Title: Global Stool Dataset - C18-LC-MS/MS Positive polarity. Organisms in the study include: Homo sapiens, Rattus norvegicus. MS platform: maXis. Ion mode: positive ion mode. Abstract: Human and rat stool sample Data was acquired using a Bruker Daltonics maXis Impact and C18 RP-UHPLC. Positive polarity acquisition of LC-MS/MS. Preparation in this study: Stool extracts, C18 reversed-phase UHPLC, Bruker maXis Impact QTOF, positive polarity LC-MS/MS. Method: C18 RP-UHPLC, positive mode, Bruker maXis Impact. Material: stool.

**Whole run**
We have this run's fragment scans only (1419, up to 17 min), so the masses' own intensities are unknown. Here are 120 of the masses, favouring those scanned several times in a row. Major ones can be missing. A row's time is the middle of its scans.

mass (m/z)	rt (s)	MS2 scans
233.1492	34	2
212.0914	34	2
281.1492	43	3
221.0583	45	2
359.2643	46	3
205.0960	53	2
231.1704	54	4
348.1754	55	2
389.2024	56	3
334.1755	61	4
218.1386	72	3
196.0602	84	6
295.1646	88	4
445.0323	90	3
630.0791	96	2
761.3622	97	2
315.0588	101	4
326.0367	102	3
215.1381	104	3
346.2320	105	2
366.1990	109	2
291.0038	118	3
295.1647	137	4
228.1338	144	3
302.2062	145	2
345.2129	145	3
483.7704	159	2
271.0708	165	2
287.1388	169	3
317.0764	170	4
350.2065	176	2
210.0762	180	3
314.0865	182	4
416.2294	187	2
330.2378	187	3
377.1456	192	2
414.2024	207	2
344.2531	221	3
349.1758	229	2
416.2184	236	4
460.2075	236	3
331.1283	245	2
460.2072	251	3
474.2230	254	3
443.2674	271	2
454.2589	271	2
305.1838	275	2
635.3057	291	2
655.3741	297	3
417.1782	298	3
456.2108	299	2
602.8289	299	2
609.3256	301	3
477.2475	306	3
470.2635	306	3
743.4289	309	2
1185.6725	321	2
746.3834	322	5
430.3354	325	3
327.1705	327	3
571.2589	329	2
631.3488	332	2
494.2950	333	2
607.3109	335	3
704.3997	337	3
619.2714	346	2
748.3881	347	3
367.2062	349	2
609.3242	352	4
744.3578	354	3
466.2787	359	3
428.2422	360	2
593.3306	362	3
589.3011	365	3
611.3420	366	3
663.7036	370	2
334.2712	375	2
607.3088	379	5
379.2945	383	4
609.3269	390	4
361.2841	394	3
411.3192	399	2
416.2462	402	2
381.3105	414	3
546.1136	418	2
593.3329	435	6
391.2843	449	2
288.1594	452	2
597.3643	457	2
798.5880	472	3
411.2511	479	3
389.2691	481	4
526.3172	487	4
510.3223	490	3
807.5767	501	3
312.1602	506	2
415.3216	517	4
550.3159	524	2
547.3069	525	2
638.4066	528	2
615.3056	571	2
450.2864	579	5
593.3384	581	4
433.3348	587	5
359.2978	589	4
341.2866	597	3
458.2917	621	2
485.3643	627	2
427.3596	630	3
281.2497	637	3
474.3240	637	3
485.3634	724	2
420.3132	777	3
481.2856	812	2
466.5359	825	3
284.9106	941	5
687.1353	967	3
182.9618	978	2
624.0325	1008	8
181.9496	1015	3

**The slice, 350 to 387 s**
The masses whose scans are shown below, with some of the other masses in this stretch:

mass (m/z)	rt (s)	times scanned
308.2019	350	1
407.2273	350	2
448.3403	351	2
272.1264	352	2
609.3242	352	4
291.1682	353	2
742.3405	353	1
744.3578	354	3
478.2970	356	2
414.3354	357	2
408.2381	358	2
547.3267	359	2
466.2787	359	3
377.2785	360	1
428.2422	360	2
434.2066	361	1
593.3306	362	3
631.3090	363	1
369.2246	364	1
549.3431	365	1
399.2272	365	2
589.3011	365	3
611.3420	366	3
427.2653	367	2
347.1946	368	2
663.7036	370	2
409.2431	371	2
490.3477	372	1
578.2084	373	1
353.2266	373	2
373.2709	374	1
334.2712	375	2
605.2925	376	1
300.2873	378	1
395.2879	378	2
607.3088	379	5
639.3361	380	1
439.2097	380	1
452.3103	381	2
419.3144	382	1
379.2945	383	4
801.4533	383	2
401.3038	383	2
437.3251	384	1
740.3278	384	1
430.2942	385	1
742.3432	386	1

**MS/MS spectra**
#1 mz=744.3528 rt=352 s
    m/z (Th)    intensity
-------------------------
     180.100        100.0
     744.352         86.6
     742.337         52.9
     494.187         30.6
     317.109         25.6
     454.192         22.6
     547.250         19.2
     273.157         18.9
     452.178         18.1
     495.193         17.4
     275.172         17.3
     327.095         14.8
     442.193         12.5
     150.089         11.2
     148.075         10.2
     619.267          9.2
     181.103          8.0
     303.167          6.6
Formula candidates: C46H50NO8+ 0.15; C39H54NO13+ 0.09.

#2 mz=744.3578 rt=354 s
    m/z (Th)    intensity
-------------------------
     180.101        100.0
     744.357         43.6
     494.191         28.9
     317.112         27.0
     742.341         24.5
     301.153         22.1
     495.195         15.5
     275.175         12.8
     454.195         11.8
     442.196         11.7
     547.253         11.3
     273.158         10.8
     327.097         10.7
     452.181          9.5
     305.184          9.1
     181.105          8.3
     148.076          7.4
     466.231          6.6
Formula candidates: C39H54NO13+ 0.42; C46H50NO8+ 0.36; C34H54N3O15+ 0.09.

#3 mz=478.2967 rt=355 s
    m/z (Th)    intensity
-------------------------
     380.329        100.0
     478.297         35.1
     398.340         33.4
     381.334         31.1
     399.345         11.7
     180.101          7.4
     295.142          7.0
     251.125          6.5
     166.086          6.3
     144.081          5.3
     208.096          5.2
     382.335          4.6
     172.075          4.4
Best ion formula, uncertain: C27H44NO4S+.
Assigned peaks: 478.297 C27H44NO4S+ precursor | 398.340 C27H44NO+ (loss of SO3) | 380.329 C27H42N+ (loss of H2O4S) | 251.125 C14H19O4+ | 208.096 C11H14NO3+ | 180.101 C10H14NO2+ | 172.075 C11H10NO+ | 166.086 C9H12NO2+ | 144.081 C10H10N+

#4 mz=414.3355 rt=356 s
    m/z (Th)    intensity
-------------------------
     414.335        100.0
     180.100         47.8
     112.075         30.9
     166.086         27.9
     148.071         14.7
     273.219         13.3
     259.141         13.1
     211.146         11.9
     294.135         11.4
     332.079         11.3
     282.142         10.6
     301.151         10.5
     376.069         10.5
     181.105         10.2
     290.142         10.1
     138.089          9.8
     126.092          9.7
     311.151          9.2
Best ion formula, uncertain: C27H44NO2+.

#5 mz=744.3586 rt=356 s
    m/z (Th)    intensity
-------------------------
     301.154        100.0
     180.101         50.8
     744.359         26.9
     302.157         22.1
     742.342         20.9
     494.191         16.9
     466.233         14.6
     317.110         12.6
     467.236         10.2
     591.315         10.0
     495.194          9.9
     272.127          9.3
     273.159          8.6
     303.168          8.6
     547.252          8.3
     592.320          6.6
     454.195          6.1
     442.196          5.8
Formula candidates: C39H54NO13+ 0.12.

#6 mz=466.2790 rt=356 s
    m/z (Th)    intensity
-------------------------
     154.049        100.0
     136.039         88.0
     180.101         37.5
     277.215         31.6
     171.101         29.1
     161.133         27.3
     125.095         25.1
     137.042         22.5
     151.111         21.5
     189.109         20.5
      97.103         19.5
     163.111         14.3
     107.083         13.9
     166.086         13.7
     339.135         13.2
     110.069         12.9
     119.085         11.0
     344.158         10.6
Likely formula C25H39NO7 ([M+H]+, ion C25H40NO7+).
Assigned peaks: 277.215 C18H29O2+ | 180.101 C10H14NO2+ | 171.101 C9H15O3+ | 166.086 C9H12NO2+ | 163.111 C11H15O+ | 161.133 C12H17+ | 154.049 C7H8NO3+ | 151.111 C10H15O+ | 136.039 C7H6NO2+ | 125.095 C8H13O+ | 119.085 C9H11+ | 97.103 C7H13+

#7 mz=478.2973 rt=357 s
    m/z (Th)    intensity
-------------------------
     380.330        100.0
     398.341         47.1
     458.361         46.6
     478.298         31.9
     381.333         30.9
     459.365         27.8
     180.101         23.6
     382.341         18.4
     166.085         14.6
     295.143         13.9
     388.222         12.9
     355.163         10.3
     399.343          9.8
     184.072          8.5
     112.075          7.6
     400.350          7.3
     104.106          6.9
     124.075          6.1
Best ion formula, uncertain: C27H44NO4S+. This ion alone may not settle the call.
Assigned peaks: 478.298 C27H44NO4S+ precursor | 398.341 C27H44NO+ (loss of SO3) | 380.330 C27H42N+ (loss of H2O4S) | 180.101 C10H14NO2+ | 166.085 C9H12NO2+ | 124.075 C7H10NO+ | 112.075 C6H10NO+ | 104.106 C5H14NO+

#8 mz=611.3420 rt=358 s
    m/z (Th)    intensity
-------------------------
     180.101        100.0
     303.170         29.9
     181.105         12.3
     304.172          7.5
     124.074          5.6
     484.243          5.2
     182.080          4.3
Likely formula C33H46N4O7 ([M+H]+, ion C33H47N4O7+).
Assigned peaks: 182.080 C9H12NO3+ | 180.101 C10H14NO2+ | 124.074 C7H10NO+

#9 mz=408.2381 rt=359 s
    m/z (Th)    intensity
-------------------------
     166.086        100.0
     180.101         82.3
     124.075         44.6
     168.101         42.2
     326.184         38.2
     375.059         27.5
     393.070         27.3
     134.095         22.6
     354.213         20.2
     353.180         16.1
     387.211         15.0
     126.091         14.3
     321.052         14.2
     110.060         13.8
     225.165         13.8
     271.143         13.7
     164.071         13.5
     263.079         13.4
Formula candidates: C22H34NO6+ 0.31.

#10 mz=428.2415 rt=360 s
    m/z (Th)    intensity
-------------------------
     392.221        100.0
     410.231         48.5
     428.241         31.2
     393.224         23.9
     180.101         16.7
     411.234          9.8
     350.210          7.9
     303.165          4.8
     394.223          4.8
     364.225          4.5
The ion is C25H34NO5+.
Assigned peaks: 428.241 C25H34NO5+ precursor | 410.231 C25H32NO4+ (loss of H2O) | 392.221 C25H30NO3+ (loss of 2 H2O) | 364.225 C24H30NO2+ (loss of CH2O2 + H2O) | 350.210 C23H28NO2+ (loss of C2H6O3) | 180.101 C10H14NO2+
Structure candidates for C25H33NO5 [M+H]+, most likely first: Cytochalasin Z11, C=C1C(C)C2C(Cc3ccccc3)NC(=O)C2(O)C(C=CCC(C)C(=O)C(C)O)C1O: 0.18 | Cytochalasin Z15E, CC(=O)C(O)C(C)CC=CC1C2OC2(C)C(C)C2C(Cc3ccccc3)NC(=O)C12O: 0.03 | something else: 0.79

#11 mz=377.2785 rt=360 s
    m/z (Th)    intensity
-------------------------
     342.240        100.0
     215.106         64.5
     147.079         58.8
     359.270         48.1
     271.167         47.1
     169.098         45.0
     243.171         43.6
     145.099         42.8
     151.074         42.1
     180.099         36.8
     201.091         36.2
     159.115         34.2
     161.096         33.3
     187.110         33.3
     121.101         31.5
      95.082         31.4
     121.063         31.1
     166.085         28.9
Best ion formula, uncertain: C22H37N2O3+. This scan alone may not settle the call.
Assigned peaks: 359.270 C22H35N2O2+ (loss of H2O) | 342.240 C22H32NO2+ (loss of H2O + NH3) | 201.091 C13H13O2+ | 187.110 C13H15O+ | 169.098 C8H13N2O2+ | 166.085 C9H12NO2+ | 161.096 C11H13O+ | 159.115 C12H15+ | 151.074 C9H11O2+ | 147.079 C10H11O+ | 145.099 C11H13+ | 121.101 C9H13+ | 121.063 C8H9O+

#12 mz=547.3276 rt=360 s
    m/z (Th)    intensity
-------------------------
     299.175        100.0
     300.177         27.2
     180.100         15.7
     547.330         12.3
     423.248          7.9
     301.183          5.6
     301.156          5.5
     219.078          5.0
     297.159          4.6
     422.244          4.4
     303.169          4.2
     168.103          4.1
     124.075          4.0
Likely formula C32H42N4O4 ([M+H]+, ion C32H43N4O4+). This scan alone may not settle the call.
Assigned peaks: 547.330 C32H43N4O4+ precursor | 423.248 C27H35O4+ | 303.169 C17H23N2O3+ | 299.175 C18H23N2O2+ | 180.100 C10H14NO2+ | 168.103 C9H14NO2+ | 124.075 C7H10NO+

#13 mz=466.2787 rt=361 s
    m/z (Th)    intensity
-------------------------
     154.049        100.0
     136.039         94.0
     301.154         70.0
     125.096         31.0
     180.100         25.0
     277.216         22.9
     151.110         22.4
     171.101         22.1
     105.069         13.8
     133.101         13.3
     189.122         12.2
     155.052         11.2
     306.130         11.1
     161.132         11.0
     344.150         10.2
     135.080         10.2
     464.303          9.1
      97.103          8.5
Likely formula C25H39NO7 ([M+H]+, ion C25H40NO7+).
Assigned peaks: 306.130 C16H20NO5+ | 277.216 C18H29O2+ | 171.101 C9H15O3+ | 161.132 C12H17+ | 154.049 C7H8NO3+ | 151.110 C10H15O+ | 136.039 C7H6NO2+ | 135.080 C9H11O+ | 133.101 C10H13+ | 125.096 C8H13O+ | 105.069 C8H9+

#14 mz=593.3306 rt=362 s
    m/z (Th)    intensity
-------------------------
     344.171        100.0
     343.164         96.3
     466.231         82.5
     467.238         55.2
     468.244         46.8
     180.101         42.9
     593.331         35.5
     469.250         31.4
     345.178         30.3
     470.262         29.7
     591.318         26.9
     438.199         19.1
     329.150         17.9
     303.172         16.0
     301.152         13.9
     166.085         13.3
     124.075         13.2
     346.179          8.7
Likely formula C33H44N4O6 ([M+H]+, ion C33H45N4O6+). Class: Tetrapyrroles and derivatives.
Assigned peaks: 593.331 C33H45N4O6+ precursor | 470.262 C26H36N3O5+ | 469.250 C30H33N2O3+ | 468.244 C26H34N3O5+ | 467.238 C28H35O6+ | 438.199 C24H28N3O5+ | 180.101 C10H14NO2+ | 166.085 C9H12NO2+ | 124.075 C7H10NO+
Structure candidates for C33H44N4O6 [M+H]+, most likely first: CCC1=C(C)C(=O)NC1CC1=NC(=Cc2[nH]c(CC3NC(=O)C(CC)C3C)c(C)c2CCC(=O)O)C(CCC(=O)O)=C1C (in silico): 0.12 | CCC=C(C)C(Cc1[nH]c(C=C2N=C(CC3NC(=O)C(C)=C3CC)C(C)=C2CCC(=O)O)c(CCC(=O)O)c1C)NC=O: 0.04 | something else: 0.84

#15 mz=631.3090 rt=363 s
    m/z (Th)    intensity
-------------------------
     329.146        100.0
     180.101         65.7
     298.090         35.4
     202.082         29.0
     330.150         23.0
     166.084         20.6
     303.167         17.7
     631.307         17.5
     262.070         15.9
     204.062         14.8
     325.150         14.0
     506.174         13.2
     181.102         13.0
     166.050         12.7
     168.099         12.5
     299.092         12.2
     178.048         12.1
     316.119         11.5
Likely formula C33H44N4O7 ([M+Na]+, ion C33H44N4NaO7+). Class: Tetrapyrroles and derivatives. This ion alone may not settle the call.
Assigned peaks: 631.307 C33H44N4NaO7+ precursor | 316.119 C17H18NO5+ | 180.101 C10H14NO2+ | 166.050 C8H8NO3+

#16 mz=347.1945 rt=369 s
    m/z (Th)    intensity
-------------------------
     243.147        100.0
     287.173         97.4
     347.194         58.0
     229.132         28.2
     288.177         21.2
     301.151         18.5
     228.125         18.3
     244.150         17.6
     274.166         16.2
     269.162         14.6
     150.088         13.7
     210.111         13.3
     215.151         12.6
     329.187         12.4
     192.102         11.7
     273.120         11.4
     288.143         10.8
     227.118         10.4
Likely formula C19H26N2O4 ([M+H]+, ion C19H27N2O4+).
Assigned peaks: 347.194 C19H27N2O4+ precursor | 329.187 C19H25N2O3+ (loss of H2O) | 301.151 C17H21N2O3+ (loss of C2H6O) | 287.173 C17H23N2O2+ (loss of C2H4O2) | 273.120 C15H17N2O3+ (loss of C4H10O) | 269.162 C17H21N2O+ (loss of C2H6O3) | 243.147 C15H19N2O+ | 229.132 C14H17N2O+ | 227.118 C14H15N2O+ | 210.111 C11H16NO3+ | 192.102 C11H14NO2+

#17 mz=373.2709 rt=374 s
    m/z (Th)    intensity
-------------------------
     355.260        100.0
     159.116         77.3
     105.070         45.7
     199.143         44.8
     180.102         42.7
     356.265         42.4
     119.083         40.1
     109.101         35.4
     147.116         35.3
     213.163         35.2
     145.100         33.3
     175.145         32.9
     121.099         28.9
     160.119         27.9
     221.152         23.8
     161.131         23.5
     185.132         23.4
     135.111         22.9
The ion is C24H37O3+.
Assigned peaks: 355.260 C24H35O2+ (loss of H2O) | 221.152 C14H21O2+ | 213.163 C16H21+ | 185.132 C14H17+ | 161.131 C12H17+ | 159.116 C12H15+ | 147.116 C11H15+ | 145.100 C11H13+ | 109.101 C8H13+ | 105.070 C8H9+

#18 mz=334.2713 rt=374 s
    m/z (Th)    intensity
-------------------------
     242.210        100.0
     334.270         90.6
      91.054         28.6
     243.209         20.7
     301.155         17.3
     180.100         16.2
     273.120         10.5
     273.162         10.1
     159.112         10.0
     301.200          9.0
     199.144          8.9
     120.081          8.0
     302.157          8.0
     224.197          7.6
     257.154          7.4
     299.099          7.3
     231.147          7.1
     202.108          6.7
Likely formula C21H35NO2 ([M+H]+, ion C21H36NO2+). This scan alone may not settle the call.
Assigned peaks: 334.270 C21H36NO2+ precursor | 243.209 C18H27+ (loss of C3H9NO2) | 242.210 C14H28NO2+ (loss of C7H8) | 180.100 C10H14NO2+ | 120.081 C8H10N+ | 91.054 C7H7+

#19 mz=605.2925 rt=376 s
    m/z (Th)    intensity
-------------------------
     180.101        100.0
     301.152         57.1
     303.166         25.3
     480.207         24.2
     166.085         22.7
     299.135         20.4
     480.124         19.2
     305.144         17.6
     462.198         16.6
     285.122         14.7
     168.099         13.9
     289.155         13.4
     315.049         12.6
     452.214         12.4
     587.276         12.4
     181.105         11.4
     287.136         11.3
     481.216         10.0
Likely formula C33H40N4O7 ([M+H]+, ion C33H41N4O7+).
Assigned peaks: 480.207 C26H30N3O6+ | 462.198 C26H28N3O5+ | 452.214 C25H30N3O5+ | 305.144 C11H21N4O6+ | 285.122 C16H17N2O3+ | 180.101 C10H14NO2+ | 168.099 C4H14N3O4+ | 166.085 C9H12NO2+

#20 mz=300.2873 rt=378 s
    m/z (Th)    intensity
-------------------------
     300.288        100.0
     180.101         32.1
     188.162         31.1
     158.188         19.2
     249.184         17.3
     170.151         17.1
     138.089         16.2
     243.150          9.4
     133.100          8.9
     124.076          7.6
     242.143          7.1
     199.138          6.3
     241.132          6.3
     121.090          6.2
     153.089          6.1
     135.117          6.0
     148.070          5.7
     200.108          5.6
Best ion formula, uncertain: C18H38NO2+. This scan alone may not settle the call.

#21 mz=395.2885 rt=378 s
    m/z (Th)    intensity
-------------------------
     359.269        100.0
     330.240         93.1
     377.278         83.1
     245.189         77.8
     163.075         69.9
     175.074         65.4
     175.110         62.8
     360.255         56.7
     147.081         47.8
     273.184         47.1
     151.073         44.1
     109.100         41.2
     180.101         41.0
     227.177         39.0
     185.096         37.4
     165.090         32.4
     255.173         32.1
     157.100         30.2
Formula candidates: C22H39N2O4+ 0.65. The first would be C22H38N2O4 as [M+H]+. If C22H39N2O4+: assigned ions: 377.278 C22H37N2O3+, 360.255 C22H34NO3+, 359.269 C22H35N2O2+, 330.240 C21H32NO2+, 245.189 C17H25O+, 227.177 C12H23N2O2+, 185.096 C13H13O+, 180.101 C10H14NO2+, 175.110 C12H15O+, 175.074 C11H11O2+, 165.090 C10H13O2+, 163.075 C10H11O2+, 157.100 C12H13+, 147.081 C10H11O+, 109.100 C8H13+. Mass differences fit H2O to 377.278, 2 H2O to 359.269.

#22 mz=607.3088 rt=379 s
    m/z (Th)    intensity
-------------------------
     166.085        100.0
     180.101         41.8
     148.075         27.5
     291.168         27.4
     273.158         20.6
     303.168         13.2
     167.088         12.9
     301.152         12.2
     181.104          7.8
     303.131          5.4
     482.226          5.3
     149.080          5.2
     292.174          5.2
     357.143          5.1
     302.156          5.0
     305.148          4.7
Likely formula C33H42N4O7 ([M+H]+, ion C33H43N4O7+).
Assigned peaks: 273.158 C16H21N2O2+ | 180.101 C10H14NO2+ | 166.085 C9H12NO2+ | 148.075 C9H10NO+

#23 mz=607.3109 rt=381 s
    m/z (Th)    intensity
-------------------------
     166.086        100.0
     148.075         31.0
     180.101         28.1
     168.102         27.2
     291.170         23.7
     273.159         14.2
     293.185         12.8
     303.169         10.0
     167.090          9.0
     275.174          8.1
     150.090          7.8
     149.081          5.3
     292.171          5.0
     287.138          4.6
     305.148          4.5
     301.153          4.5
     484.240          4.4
Likely formula C33H42N4O7 ([M+H]+, ion C33H43N4O7+).
Assigned peaks: 484.240 C26H34N3O6+ | 291.170 C16H23N2O3+ | 287.138 C16H19N2O3+ | 273.159 C16H21N2O2+ | 180.101 C10H14NO2+ | 168.102 C9H14NO2+ | 166.086 C9H12NO2+ | 148.075 C9H10NO+

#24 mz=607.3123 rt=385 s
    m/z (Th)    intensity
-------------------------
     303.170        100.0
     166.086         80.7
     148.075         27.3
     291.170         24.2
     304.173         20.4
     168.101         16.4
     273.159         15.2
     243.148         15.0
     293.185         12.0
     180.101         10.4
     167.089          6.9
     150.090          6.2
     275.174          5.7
Likely formula C33H42N4O7 ([M+H]+, ion C33H43N4O7+). This scan alone may not settle the call.
Assigned peaks: 293.185 C16H25N2O3+ | 291.170 C16H23N2O3+ | 275.174 C16H23N2O2+ | 273.159 C16H21N2O2+ | 243.148 C15H19N2O+ | 180.101 C10H14NO2+ | 168.101 C9H14NO2+ | 166.086 C9H12NO2+ | 150.090 C9H12NO+ | 148.075 C9H10NO+

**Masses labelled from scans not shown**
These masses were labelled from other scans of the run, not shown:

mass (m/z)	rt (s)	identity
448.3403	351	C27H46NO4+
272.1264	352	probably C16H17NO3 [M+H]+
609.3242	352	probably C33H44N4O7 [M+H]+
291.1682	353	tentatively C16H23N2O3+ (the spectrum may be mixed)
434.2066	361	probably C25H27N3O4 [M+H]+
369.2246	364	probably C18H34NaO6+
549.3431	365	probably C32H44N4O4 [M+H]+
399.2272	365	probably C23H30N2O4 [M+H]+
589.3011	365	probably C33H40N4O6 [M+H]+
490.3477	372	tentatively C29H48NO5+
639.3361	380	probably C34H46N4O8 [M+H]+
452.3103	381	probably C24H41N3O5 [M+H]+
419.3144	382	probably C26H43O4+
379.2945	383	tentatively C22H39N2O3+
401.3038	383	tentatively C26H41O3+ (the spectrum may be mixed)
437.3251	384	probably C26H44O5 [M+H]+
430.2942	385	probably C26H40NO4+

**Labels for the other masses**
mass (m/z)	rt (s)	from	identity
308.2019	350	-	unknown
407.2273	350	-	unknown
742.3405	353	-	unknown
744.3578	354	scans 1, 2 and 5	unknown
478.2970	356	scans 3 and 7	tentatively C27H44NO4S+
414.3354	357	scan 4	tentatively C27H44NO2+
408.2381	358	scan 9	unknown
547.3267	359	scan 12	probably C32H42N4O4 [M+H]+
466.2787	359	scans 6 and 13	probably C25H39NO7 [M+H]+
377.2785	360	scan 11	tentatively C22H37N2O3+
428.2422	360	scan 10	C25H34NO5+
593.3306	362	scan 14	probably C33H44N4O6 [M+H]+
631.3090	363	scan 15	probably C33H44N4O7 [M+Na]+
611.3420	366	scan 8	probably C33H46N4O7 [M+H]+
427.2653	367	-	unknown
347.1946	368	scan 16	probably C19H26N2O4 [M+H]+
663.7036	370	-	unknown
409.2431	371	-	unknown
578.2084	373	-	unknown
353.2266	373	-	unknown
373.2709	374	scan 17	C24H37O3+
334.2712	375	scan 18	probably C21H35NO2 [M+H]+
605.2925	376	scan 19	probably C33H40N4O7 [M+H]+
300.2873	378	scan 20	tentatively C18H38NO2+
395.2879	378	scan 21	unknown
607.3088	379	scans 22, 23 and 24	probably C33H42N4O7 [M+H]+
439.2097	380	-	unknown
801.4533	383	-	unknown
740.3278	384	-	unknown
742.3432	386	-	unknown